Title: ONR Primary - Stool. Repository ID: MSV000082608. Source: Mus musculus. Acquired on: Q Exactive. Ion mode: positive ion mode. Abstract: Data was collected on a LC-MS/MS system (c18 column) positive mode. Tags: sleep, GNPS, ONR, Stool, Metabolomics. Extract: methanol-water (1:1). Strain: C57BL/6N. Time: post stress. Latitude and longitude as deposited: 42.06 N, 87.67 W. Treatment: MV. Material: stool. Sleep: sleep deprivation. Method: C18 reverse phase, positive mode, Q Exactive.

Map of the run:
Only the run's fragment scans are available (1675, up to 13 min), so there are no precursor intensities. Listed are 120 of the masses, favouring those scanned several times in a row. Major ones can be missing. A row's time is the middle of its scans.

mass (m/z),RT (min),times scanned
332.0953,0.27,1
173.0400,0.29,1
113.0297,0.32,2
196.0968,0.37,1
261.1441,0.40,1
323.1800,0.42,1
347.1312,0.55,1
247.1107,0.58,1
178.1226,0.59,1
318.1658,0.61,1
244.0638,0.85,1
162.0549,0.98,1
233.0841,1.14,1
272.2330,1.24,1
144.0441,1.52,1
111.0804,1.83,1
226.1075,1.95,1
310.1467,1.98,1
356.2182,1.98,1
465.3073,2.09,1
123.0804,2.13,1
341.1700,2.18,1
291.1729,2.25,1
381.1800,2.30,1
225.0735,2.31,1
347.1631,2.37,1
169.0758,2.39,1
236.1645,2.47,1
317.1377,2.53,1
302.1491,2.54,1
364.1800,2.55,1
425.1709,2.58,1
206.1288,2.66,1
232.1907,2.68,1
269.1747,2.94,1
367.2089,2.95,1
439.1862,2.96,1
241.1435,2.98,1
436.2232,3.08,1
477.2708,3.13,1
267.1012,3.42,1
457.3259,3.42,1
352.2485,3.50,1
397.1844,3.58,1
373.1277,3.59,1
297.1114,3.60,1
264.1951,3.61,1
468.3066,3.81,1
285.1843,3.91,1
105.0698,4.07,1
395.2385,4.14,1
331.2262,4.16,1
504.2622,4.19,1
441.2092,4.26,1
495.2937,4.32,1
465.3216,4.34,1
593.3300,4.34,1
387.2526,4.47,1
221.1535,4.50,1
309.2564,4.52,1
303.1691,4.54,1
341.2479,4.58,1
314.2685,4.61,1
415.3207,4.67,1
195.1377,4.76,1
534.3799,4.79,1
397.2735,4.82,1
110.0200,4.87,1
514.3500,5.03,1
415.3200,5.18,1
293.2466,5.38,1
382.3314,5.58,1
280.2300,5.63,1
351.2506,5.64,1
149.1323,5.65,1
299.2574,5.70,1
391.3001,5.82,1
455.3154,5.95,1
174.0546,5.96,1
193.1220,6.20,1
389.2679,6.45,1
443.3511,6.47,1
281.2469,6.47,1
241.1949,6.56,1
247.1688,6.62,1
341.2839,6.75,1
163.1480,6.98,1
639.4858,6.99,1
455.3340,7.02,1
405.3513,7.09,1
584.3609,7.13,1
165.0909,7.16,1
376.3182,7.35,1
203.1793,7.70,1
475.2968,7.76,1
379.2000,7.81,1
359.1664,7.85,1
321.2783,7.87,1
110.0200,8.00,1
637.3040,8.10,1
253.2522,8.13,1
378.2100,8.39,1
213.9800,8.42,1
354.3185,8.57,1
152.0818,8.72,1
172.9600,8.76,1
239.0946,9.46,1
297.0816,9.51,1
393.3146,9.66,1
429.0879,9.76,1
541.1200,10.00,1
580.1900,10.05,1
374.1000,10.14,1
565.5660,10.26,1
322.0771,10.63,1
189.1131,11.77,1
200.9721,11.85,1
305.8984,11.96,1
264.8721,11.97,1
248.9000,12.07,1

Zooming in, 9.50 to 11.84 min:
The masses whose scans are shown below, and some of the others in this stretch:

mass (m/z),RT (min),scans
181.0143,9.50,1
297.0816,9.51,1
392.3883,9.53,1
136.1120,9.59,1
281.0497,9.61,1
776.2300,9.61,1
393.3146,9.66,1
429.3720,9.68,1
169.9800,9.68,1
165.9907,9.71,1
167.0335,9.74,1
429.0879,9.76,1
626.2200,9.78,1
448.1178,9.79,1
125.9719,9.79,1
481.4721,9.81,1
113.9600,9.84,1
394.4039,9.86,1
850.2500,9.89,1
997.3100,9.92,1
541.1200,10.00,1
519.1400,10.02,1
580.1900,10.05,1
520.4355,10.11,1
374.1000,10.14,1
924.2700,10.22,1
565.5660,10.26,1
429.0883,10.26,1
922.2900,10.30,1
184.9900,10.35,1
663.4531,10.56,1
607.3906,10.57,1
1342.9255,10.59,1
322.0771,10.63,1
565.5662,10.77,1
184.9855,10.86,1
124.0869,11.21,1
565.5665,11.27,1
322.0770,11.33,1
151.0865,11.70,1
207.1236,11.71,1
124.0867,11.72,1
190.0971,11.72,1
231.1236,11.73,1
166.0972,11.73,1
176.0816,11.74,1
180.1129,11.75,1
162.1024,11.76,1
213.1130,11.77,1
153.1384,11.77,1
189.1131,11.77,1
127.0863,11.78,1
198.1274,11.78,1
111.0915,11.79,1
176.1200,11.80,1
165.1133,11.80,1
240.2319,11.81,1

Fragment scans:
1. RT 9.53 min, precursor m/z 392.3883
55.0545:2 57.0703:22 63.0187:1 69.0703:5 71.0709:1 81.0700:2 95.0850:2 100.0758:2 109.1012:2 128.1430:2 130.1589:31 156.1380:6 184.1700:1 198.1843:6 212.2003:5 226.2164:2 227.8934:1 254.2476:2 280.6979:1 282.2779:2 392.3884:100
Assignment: Likely formula C26H49NO ([M+H]+, ion C26H50NO+). Likely class: Fatty Acyls.
Possible structures for C26H49NO [M+H]+ (probability): 20% N,N-dibutyloctadeca-9,12-dienamide, CCCCCC=CCC=CCCCCCCCC(=O)N(CCCC)CCCC; 13% N-octyloctadeca-9,12-dienamide, CCCCCC=CCC=CCCCCCCCC(=O)NCCCCCCCC; 67% not listed
Peak assignments: 392.3884 C26H50NO+ (precursor); 282.2779 C18H36NO+; 254.2476 C16H32NO+; 226.2164 C14H28NO+; 212.2003 C13H26NO+; 198.1843 C12H24NO+; 184.1700 C11H22NO+; 156.1380 C9H18NO+; 130.1589 C8H20N+; 128.1430 C8H18N+; 109.1012 C8H13+; 100.0758 C5H10NO+; 95.0850 C7H11+; 81.0700 C6H9+; 69.0703 C5H9+; 57.0703 C4H9+; 55.0545 C4H7+

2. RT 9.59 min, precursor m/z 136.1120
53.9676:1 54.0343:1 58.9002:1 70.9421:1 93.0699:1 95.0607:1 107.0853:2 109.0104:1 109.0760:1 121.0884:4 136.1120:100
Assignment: Ion formula C9H14N+; adduct and structure open.
Peak assignments: 136.1120 C9H14N+ (precursor); 121.0884 C8H11N+•; 107.0853 C8H11+ (loss of CH3N); 93.0699 C7H9+ (loss of C2H5N); 54.0343 C3H4N+ (loss of C6H10)

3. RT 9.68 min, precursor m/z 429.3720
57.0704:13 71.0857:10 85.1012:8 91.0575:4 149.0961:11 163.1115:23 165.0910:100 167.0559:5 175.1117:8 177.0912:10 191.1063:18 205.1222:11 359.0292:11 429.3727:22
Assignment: Ion formula C29H49O2+; adduct and structure open.
Possible structures (probability): 12% Cc1c(C)c2c(c(C)c1O)C=CC(C)(CCCC(C)CCCC(C)CCCC(C)C)O2 as [M+H]+; 9% Tocopherylquinone, CC1=C(C)C(=O)C(CCC(C)(O)CCCC(C)CCCC(C)CCCC(C)C)=C(C)C1=O as [M+H-H2O]+; 4% Cc1c(C)c2c(c(C)c1O)CCC(C)(CCCC(C)CCCC(C)CCCC(C)(C)O)O2 as [M+H-H2O]+; 3% 13-hydroxy-alpha-tocopherol, Cc1c(C)c2c(c(C)c1O)CCC(C)(CCCC(C)CCCC(C)CCCC(C)CO)O2 as [M+H-H2O]+; 72% not listed
Peak assignments: 429.3727 C29H49O2+ (precursor); 205.1222 C13H17O2+; 191.1063 C12H15O2+; 177.0912 C11H13O2+; 175.1117 C12H15O+; 165.0910 C10H13O2+; 163.1115 C11H15O+; 149.0961 C10H13O+; 85.1012 C6H13+; 71.0857 C5H11+; 57.0704 C4H9+

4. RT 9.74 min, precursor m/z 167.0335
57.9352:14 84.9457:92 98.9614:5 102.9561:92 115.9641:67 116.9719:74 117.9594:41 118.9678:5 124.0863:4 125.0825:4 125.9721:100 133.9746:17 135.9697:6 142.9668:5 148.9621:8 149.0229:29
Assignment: Likely formula C8H6O4 ([M+H]+, ion C8H7O4+). Much of the strong signal is not assigned to this ion.

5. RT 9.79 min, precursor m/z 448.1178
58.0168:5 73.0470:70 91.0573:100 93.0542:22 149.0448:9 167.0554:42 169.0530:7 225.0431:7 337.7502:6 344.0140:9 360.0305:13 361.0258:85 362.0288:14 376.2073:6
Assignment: Likely metal adduct ion.

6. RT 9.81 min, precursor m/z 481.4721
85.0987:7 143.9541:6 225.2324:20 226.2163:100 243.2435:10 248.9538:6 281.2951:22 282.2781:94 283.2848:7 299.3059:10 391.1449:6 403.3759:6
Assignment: Likely formula C30H60N2O2 ([M+H]+, ion C30H61N2O2+).
Possible structures for C30H60N2O2 [M+H]+ (probability): 18% CCCCCCCCCCCCCCCC(=O)NCCNC(=O)CCCCCCCCCCC (in silico); 82% not listed
Peak assignments: 299.3059 C18H39N2O+; 282.2781 C18H36NO+; 281.2951 C18H37N2+; 243.2435 C14H31N2O+; 226.2163 C14H28NO+; 225.2324 C14H29N2+

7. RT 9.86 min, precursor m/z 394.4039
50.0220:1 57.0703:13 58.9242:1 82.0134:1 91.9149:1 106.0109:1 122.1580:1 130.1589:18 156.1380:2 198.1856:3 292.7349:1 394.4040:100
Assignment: Ion formula C26H52NO+; adduct and structure open.
Possible structures for C26H51NO [M+H]+ (probability): 11% N,N-dibutyloctadec-9-enamide, CCCCCCCCC=CCCCCCCCC(=O)N(CCCC)CCCC; 7% N,N-dibutyloctadec-2-enamide, CCCCCCCCCCCCCCCC=CC(=O)N(CCCC)CCCC; 4% N-octyloctadec-9-enamide, CCCCCCCCC=CCCCCCCCC(=O)NCCCCCCCC; 78% not listed
Peak assignments: 394.4040 C26H52NO+ (precursor); 198.1856 C12H24NO+; 156.1380 C9H18NO+; 130.1589 C8H20N+; 57.0703 C4H9+

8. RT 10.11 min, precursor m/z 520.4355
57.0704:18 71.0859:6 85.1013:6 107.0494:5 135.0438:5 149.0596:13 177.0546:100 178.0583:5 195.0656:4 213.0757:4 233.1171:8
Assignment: Likely formula C32H54O4 ([M+NH4]+, ion C32H58NO4+).
Peak assignments: 233.1171 C14H17O3+; 195.0656 C10H11O4+; 177.0546 C10H9O3+; 149.0596 C9H9O2+; 135.0438 C8H7O2+; 107.0494 C7H7O+; 85.1013 C6H13+; 71.0859 C5H11+; 57.0704 C4H9+

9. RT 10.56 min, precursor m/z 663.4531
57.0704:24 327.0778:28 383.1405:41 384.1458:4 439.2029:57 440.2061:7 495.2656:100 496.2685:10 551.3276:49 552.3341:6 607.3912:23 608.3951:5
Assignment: Neutral formula C42H63O4P ([M+H]+); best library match Tris(2,4-di-tert-butylphenyl)phosphate, SMILES CC(C)(C)c1ccc(OP(=O)(Oc2ccc(C(C)(C)C)cc2C(C)(C)C)Oc2ccc(C(C)(C)C)cc2C(C)(C)C)c(C(C)(C)C)c1.
Peak assignments: 607.3912 C38H56O4P+ (loss of C4H8); 551.3276 C34H48O4P+; 495.2656 C30H40O4P+; 439.2029 C26H32O4P+; 383.1405 C22H24O4P+; 327.0778 C18H16O4P+

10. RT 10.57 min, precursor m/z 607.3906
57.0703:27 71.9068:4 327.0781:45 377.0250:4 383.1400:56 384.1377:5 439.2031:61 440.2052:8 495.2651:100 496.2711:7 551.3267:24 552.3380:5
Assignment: Likely formula C38H55O4P ([M+H]+, ion C38H56O4P+). Likely class: Organic phosphoric acids and derivatives.
Possible structures for C38H55O4P [M+H]+ (probability): 15% CC(C)(C)c1ccc(OP(=O)(Oc2ccc(C(C)(C)C)cc2C(C)(C)C)Oc2ccc(C(C)(C)C)cc2C(C)(C)C)cc1 (in silico); 14% (2-tert-butylphenyl) bis(2,4-ditert-butylphenyl) phosphate, CC(C)(C)c1ccc(OP(=O)(Oc2ccccc2C(C)(C)C)Oc2ccc(C(C)(C)C)cc2C(C)(C)C)c(C(C)(C)C)c1; 71% not listed
Peak assignments: 551.3267 C34H48O4P+ (loss of C4H8); 495.2651 C30H40O4P+; 439.2031 C26H32O4P+; 383.1400 C22H24O4P+; 327.0781 C18H16O4P+; 57.0703 C4H9+

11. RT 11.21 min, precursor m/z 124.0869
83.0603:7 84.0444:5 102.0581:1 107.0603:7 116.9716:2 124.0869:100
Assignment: Ion formula C6H10N3+; adduct and structure open.
Peak assignments: 124.0869 C6H10N3+ (precursor); 107.0603 C6H7N2+ (loss of NH3); 83.0603 C4H7N2+ (loss of C2H3N)

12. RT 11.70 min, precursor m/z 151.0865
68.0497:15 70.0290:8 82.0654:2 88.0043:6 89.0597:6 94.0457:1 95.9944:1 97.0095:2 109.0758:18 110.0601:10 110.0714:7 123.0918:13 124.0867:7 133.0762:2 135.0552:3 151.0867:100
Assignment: Ion formula C8H11N2O+; adduct and structure open.
Peak assignments: 151.0867 C8H11N2O+ (precursor); 135.0552 C7H7N2O+ (loss of CH4); 133.0762 C8H9N2+ (loss of H2O); 123.0918 C7H11N2+ (loss of CO); 110.0601 C6H8NO+ (loss of C2H3N); 109.0758 C6H9N2+ (loss of C2H2O); 82.0654 C5H8N+ (loss of C3H3NO); 70.0290 C3H4NO+ (loss of C5H7N); 68.0497 C4H6N+ (loss of C4H5NO)

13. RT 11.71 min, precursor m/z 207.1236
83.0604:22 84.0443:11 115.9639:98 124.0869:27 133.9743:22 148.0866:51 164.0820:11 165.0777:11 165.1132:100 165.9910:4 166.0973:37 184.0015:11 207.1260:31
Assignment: Ion formula C10H15N4O+; adduct and structure open.
Peak assignments: 207.1260 C10H15N4O+ (precursor); 166.0973 C8H12N3O+ (loss of C2H3N); 165.1132 C8H13N4+ (loss of C2H2O); 165.0777 C7H9N4O+ (loss of C3H6); 164.0820 C8H10N3O+ (loss of C2H5N); 148.0866 C8H10N3+ (loss of C2H5NO); 124.0869 C6H10N3+ (loss of C4H5NO); 84.0443 C4H6NO+; 83.0604 C4H7N2+

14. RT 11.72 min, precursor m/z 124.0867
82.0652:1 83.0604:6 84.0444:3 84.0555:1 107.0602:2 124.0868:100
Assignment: Ion formula C6H10N3+; adduct and structure open.
Peak assignments: 124.0868 C6H10N3+ (precursor); 107.0602 C6H7N2+ (loss of NH3); 84.0555 C3H6N3+ (loss of C3H4); 83.0604 C4H7N2+ (loss of C2H3N); 82.0652 C5H8N+ (loss of CH2N2)

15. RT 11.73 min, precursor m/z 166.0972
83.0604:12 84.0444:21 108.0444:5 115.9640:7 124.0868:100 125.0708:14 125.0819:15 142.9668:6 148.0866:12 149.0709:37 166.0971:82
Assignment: Ion formula C8H12N3O+; adduct and structure open.
Peak assignments: 166.0971 C8H12N3O+ (precursor); 149.0709 C8H9N2O+ (loss of NH3); 148.0866 C8H10N3+ (loss of H2O); 125.0708 C6H9N2O+ (loss of C2H3N); 124.0868 C6H10N3+ (loss of C2H2O); 108.0444 C6H6NO+ (loss of C2H6N2); 84.0444 C4H6NO+ (loss of C4H6N2); 83.0604 C4H7N2+ (loss of C4H5NO)

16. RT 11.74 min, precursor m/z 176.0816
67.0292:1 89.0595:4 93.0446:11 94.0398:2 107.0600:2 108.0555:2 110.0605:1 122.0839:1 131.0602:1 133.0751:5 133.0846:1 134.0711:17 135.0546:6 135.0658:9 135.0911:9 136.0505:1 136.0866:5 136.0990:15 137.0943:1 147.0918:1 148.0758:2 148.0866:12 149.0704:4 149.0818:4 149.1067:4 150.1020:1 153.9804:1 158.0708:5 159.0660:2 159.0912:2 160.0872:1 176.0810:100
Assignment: Ion formula C9H10N3O+; adduct and structure open.
Peak assignments: 176.0810 C9H10N3O+ (precursor); 158.0708 C9H8N3+ (loss of H2O); 149.0704 C8H9N2O+ (loss of HCN); 148.0866 C8H10N3+ (loss of CO); 136.0505 C6H6N3O+ (loss of C3H4); 135.0546 C7H7N2O+ (loss of C2H3N); 134.0711 C7H8N3+ (loss of C2H2O); 133.0751 C8H9N2+ (loss of HNCO); 131.0602 C8H7N2+ (loss of CH3NO); 110.0605 C6H8NO+ (loss of C3H2N2); 108.0555 C5H6N3+ (loss of C4H4O); 107.0600 C6H7N2+ (loss of C3H3NO); 94.0398 C4H4N3+ (loss of C5H6O); 93.0446 C5H5N2+ (loss of C4H5NO); 67.0292 C3H3N2+

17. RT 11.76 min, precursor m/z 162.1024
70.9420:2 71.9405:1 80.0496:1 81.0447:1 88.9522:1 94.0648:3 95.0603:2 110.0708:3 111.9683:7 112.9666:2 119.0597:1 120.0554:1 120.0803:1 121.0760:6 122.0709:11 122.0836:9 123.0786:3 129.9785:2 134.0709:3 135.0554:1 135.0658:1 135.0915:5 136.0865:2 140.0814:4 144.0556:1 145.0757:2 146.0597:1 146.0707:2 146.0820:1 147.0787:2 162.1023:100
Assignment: Ion formula C9H12N3+; adduct and structure open.
Peak assignments: 162.1023 C9H12N3+ (precursor); 147.0787 C8H9N3+•; 146.0707 C8H8N3+ (loss of CH4); 145.0757 C9H9N2+ (loss of NH3); 136.0865 C7H10N3+ (loss of C2H2); 135.0915 C8H11N2+ (loss of HCN); 134.0709 C7H8N3+ (loss of C2H4); 123.0786 C6H9N3+•; 122.0836 C7H10N2+•; 122.0709 C6H8N3+ (loss of C3H4); 121.0760 C7H9N2+ (loss of C2H3N); 120.0803 C8H10N+ (loss of CH2N2); 120.0554 C6H6N3+ (loss of C3H6); 119.0597 C7H7N2+ (loss of C2H5N); 110.0708 C5H8N3+ (loss of C4H4); 95.0603 C5H7N2+ (loss of C4H5N); 94.0648 C6H8N+ (loss of C3H4N2); 81.0447 C4H5N2+ (loss of C5H7N); 80.0496 C5H6N+ (loss of C4H6N2)

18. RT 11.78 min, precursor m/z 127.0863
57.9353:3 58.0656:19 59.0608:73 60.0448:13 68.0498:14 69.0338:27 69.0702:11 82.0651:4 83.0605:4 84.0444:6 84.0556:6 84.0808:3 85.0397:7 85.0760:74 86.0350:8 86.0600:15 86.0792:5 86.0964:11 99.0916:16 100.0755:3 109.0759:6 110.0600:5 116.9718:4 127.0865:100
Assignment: Ion formula C6H11N2O+; adduct and structure open.
Peak assignments: 127.0865 C6H11N2O+ (precursor); 110.0600 C6H8NO+ (loss of NH3); 109.0759 C6H9N2+ (loss of H2O); 100.0755 C5H10NO+ (loss of HCN); 99.0916 C5H11N2+ (loss of CO); 86.0600 C4H8NO+ (loss of C2H3N); 85.0760 C4H9N2+ (loss of C2H2O); 85.0397 C3H5N2O+ (loss of C3H6); 84.0808 C5H10N+ (loss of HNCO); 84.0444 C4H6NO+ (loss of C2H5N); 83.0605 C4H7N2+ (loss of C2H4O); 82.0651 C5H8N+ (loss of CH3NO); 69.0702 C5H9+ (loss of CH2N2O); 69.0338 C4H5O+ (loss of C2H6N2); 68.0498 C4H6N+ (loss of C2H5NO); 60.0448 C2H6NO+ (loss of C4H5N); 59.0608 C2H7N2+ (loss of C4H4O); 58.0656 C3H8N+ (loss of C3H3NO)

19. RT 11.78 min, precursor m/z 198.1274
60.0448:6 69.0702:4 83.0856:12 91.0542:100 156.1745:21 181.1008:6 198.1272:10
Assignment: Ion formula C14H16N+; adduct and structure open. Likely class: Benzene and substituted derivatives.
Peak assignments: 198.1272 C14H16N+ (precursor); 181.1008 C14H13+ (loss of NH3); 91.0542 C7H7+; 83.0856 C6H11+; 69.0702 C5H9+

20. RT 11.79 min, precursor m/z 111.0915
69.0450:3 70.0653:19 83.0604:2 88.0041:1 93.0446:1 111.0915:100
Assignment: Ion formula C6H11N2+; adduct and structure open.
Peak assignments: 111.0915 C6H11N2+ (precursor); 83.0604 C4H7N2+ (loss of C2H4); 70.0653 C4H8N+ (loss of C2H3N); 69.0450 C3H5N2+ (loss of C3H6)

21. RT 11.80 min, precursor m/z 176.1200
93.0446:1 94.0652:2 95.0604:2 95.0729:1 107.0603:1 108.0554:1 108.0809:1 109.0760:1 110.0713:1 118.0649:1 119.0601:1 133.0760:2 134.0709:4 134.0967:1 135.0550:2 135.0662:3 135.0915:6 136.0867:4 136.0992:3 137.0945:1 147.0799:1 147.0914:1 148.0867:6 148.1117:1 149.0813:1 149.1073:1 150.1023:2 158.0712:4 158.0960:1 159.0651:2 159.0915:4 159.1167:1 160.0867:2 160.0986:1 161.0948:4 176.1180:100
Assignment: Ion formula C10H14N3+; adduct and structure open.
Peak assignments: 176.1180 C10H14N3+ (precursor); 161.0948 C9H11N3+•; 160.0986 C10H12N2+•; 160.0867 C9H10N3+ (loss of CH4); 159.0915 C10H11N2+ (loss of NH3); 150.1023 C8H12N3+ (loss of C2H2); 149.1073 C9H13N2+ (loss of HCN); 148.0867 C8H10N3+ (loss of C2H4); 147.0914 C9H11N2+ (loss of CH3N); 147.0799 C8H9N3+•; 136.0992 C8H12N2+•; 136.0867 C7H10N3+ (loss of C3H4); 135.0915 C8H11N2+ (loss of C2H3N); 134.0967 C9H12N+ (loss of CH2N2); 134.0709 C7H8N3+ (loss of C3H6); 133.0760 C8H9N2+ (loss of C2H5N); 119.0601 C7H7N2+ (loss of C3H7N); 118.0649 C8H8N+ (loss of C2H6N2); 110.0713 C5H8N3+ (loss of C5H6); 109.0760 C6H9N2+ (loss of C4H5N); 108.0809 C7H10N+ (loss of C3H4N2); 108.0554 C5H6N3+ (loss of C5H8); 107.0603 C6H7N2+ (loss of C4H7N); 95.0604 C5H7N2+ (loss of C5H7N); 94.0652 C6H8N+ (loss of C4H6N2); 93.0446 C5H5N2+ (loss of C5H9N)

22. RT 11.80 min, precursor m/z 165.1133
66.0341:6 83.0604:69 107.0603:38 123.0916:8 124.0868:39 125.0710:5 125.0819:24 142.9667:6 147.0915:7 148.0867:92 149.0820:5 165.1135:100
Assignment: Ion formula C8H13N4+; adduct and structure open.
Peak assignments: 165.1135 C8H13N4+ (precursor); 149.0820 C7H9N4+ (loss of CH4); 148.0867 C8H10N3+ (loss of NH3); 125.0819 C5H9N4+ (loss of C3H4); 124.0868 C6H10N3+ (loss of C2H3N); 123.0916 C7H11N2+ (loss of CH2N2); 107.0603 C6H7N2+ (loss of C2H6N2); 83.0604 C4H7N2+ (loss of C4H6N2); 66.0341 C4H4N+ (loss of C4H9N3)

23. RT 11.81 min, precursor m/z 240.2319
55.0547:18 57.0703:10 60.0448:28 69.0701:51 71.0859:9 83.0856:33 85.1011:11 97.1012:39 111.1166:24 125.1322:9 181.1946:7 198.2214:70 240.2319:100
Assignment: Ion formula C15H30NO+; adduct and structure open.
Peak assignments: 240.2319 C15H30NO+ (precursor); 198.2214 C13H28N+ (loss of C2H2O); 181.1946 C13H25+ (loss of C2H5NO); 125.1322 C9H17+; 111.1166 C8H15+; 97.1012 C7H13+; 85.1011 C6H13+; 83.0856 C6H11+; 71.0859 C5H11+; 69.0701 C5H9+; 60.0448 C2H6NO+; 57.0703 C4H9+; 55.0547 C4H7+

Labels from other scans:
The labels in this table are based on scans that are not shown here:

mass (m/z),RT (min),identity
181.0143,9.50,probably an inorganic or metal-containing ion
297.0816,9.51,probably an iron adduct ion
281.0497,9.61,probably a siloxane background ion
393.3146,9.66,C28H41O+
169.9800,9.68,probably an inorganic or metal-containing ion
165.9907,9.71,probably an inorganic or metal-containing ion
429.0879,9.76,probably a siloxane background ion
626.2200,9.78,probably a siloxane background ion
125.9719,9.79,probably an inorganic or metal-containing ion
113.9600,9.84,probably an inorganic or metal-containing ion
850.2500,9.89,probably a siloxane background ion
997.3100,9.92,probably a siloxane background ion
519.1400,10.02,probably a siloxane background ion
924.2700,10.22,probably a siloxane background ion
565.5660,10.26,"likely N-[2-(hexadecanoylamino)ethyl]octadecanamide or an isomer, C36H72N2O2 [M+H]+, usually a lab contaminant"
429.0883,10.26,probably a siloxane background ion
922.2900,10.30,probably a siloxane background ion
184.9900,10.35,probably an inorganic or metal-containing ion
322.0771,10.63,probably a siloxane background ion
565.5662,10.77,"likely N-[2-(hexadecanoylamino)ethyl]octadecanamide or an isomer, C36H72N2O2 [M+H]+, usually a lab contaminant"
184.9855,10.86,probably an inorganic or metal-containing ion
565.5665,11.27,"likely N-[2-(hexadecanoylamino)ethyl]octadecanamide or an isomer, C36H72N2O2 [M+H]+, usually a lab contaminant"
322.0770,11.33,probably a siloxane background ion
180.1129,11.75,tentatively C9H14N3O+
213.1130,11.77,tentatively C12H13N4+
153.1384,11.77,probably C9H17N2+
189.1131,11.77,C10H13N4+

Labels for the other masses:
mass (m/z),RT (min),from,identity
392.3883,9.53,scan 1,probably C26H49NO [M+H]+
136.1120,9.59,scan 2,C9H14N+
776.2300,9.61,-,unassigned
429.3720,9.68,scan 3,C29H49O2+
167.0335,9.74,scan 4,probably C8H6O4 [M+H]+ (the spectrum may be mixed)
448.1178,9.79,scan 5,probably a metal adduct ion
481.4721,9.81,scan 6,probably C30H60N2O2 [M+H]+
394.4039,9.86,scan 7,C26H52NO+
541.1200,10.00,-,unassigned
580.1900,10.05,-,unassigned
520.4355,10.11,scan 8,probably C32H54O4 [M+NH4]+
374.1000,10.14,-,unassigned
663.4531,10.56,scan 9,"putatively Tris(2,4-di-tert-butylphenyl)phosphate, C42H63O4P [M+H]+, usually a lab contaminant"
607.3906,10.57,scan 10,probably C38H55O4P [M+H]+
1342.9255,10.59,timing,"probably [2M+NH4]+ of the molecule that gives 663.4531 (putatively Tris(2,4-di-tert-butylphenyl)phosphate), usually a lab contaminant"
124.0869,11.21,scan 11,C6H10N3+
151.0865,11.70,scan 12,C8H11N2O+
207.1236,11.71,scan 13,C10H15N4O+
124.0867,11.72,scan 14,C6H10N3+
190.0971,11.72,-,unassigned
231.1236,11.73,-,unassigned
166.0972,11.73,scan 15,C8H12N3O+
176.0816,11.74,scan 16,C9H10N3O+
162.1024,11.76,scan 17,C9H12N3+
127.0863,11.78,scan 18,C6H11N2O+
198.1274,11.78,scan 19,C14H16N+
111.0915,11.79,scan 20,C6H11N2+
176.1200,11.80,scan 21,C10H14N3+
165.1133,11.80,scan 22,C8H13N4+
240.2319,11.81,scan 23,C15H30NO+

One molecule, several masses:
- At 10.56 min, 2 masses probably come from one molecule, putatively Tris(2,4-di-tert-butylphenyl)phosphate (C42H63O4P), usually a lab contaminant: 663.4531 [M+H]+ and 1342.9255 [2M+NH4]+.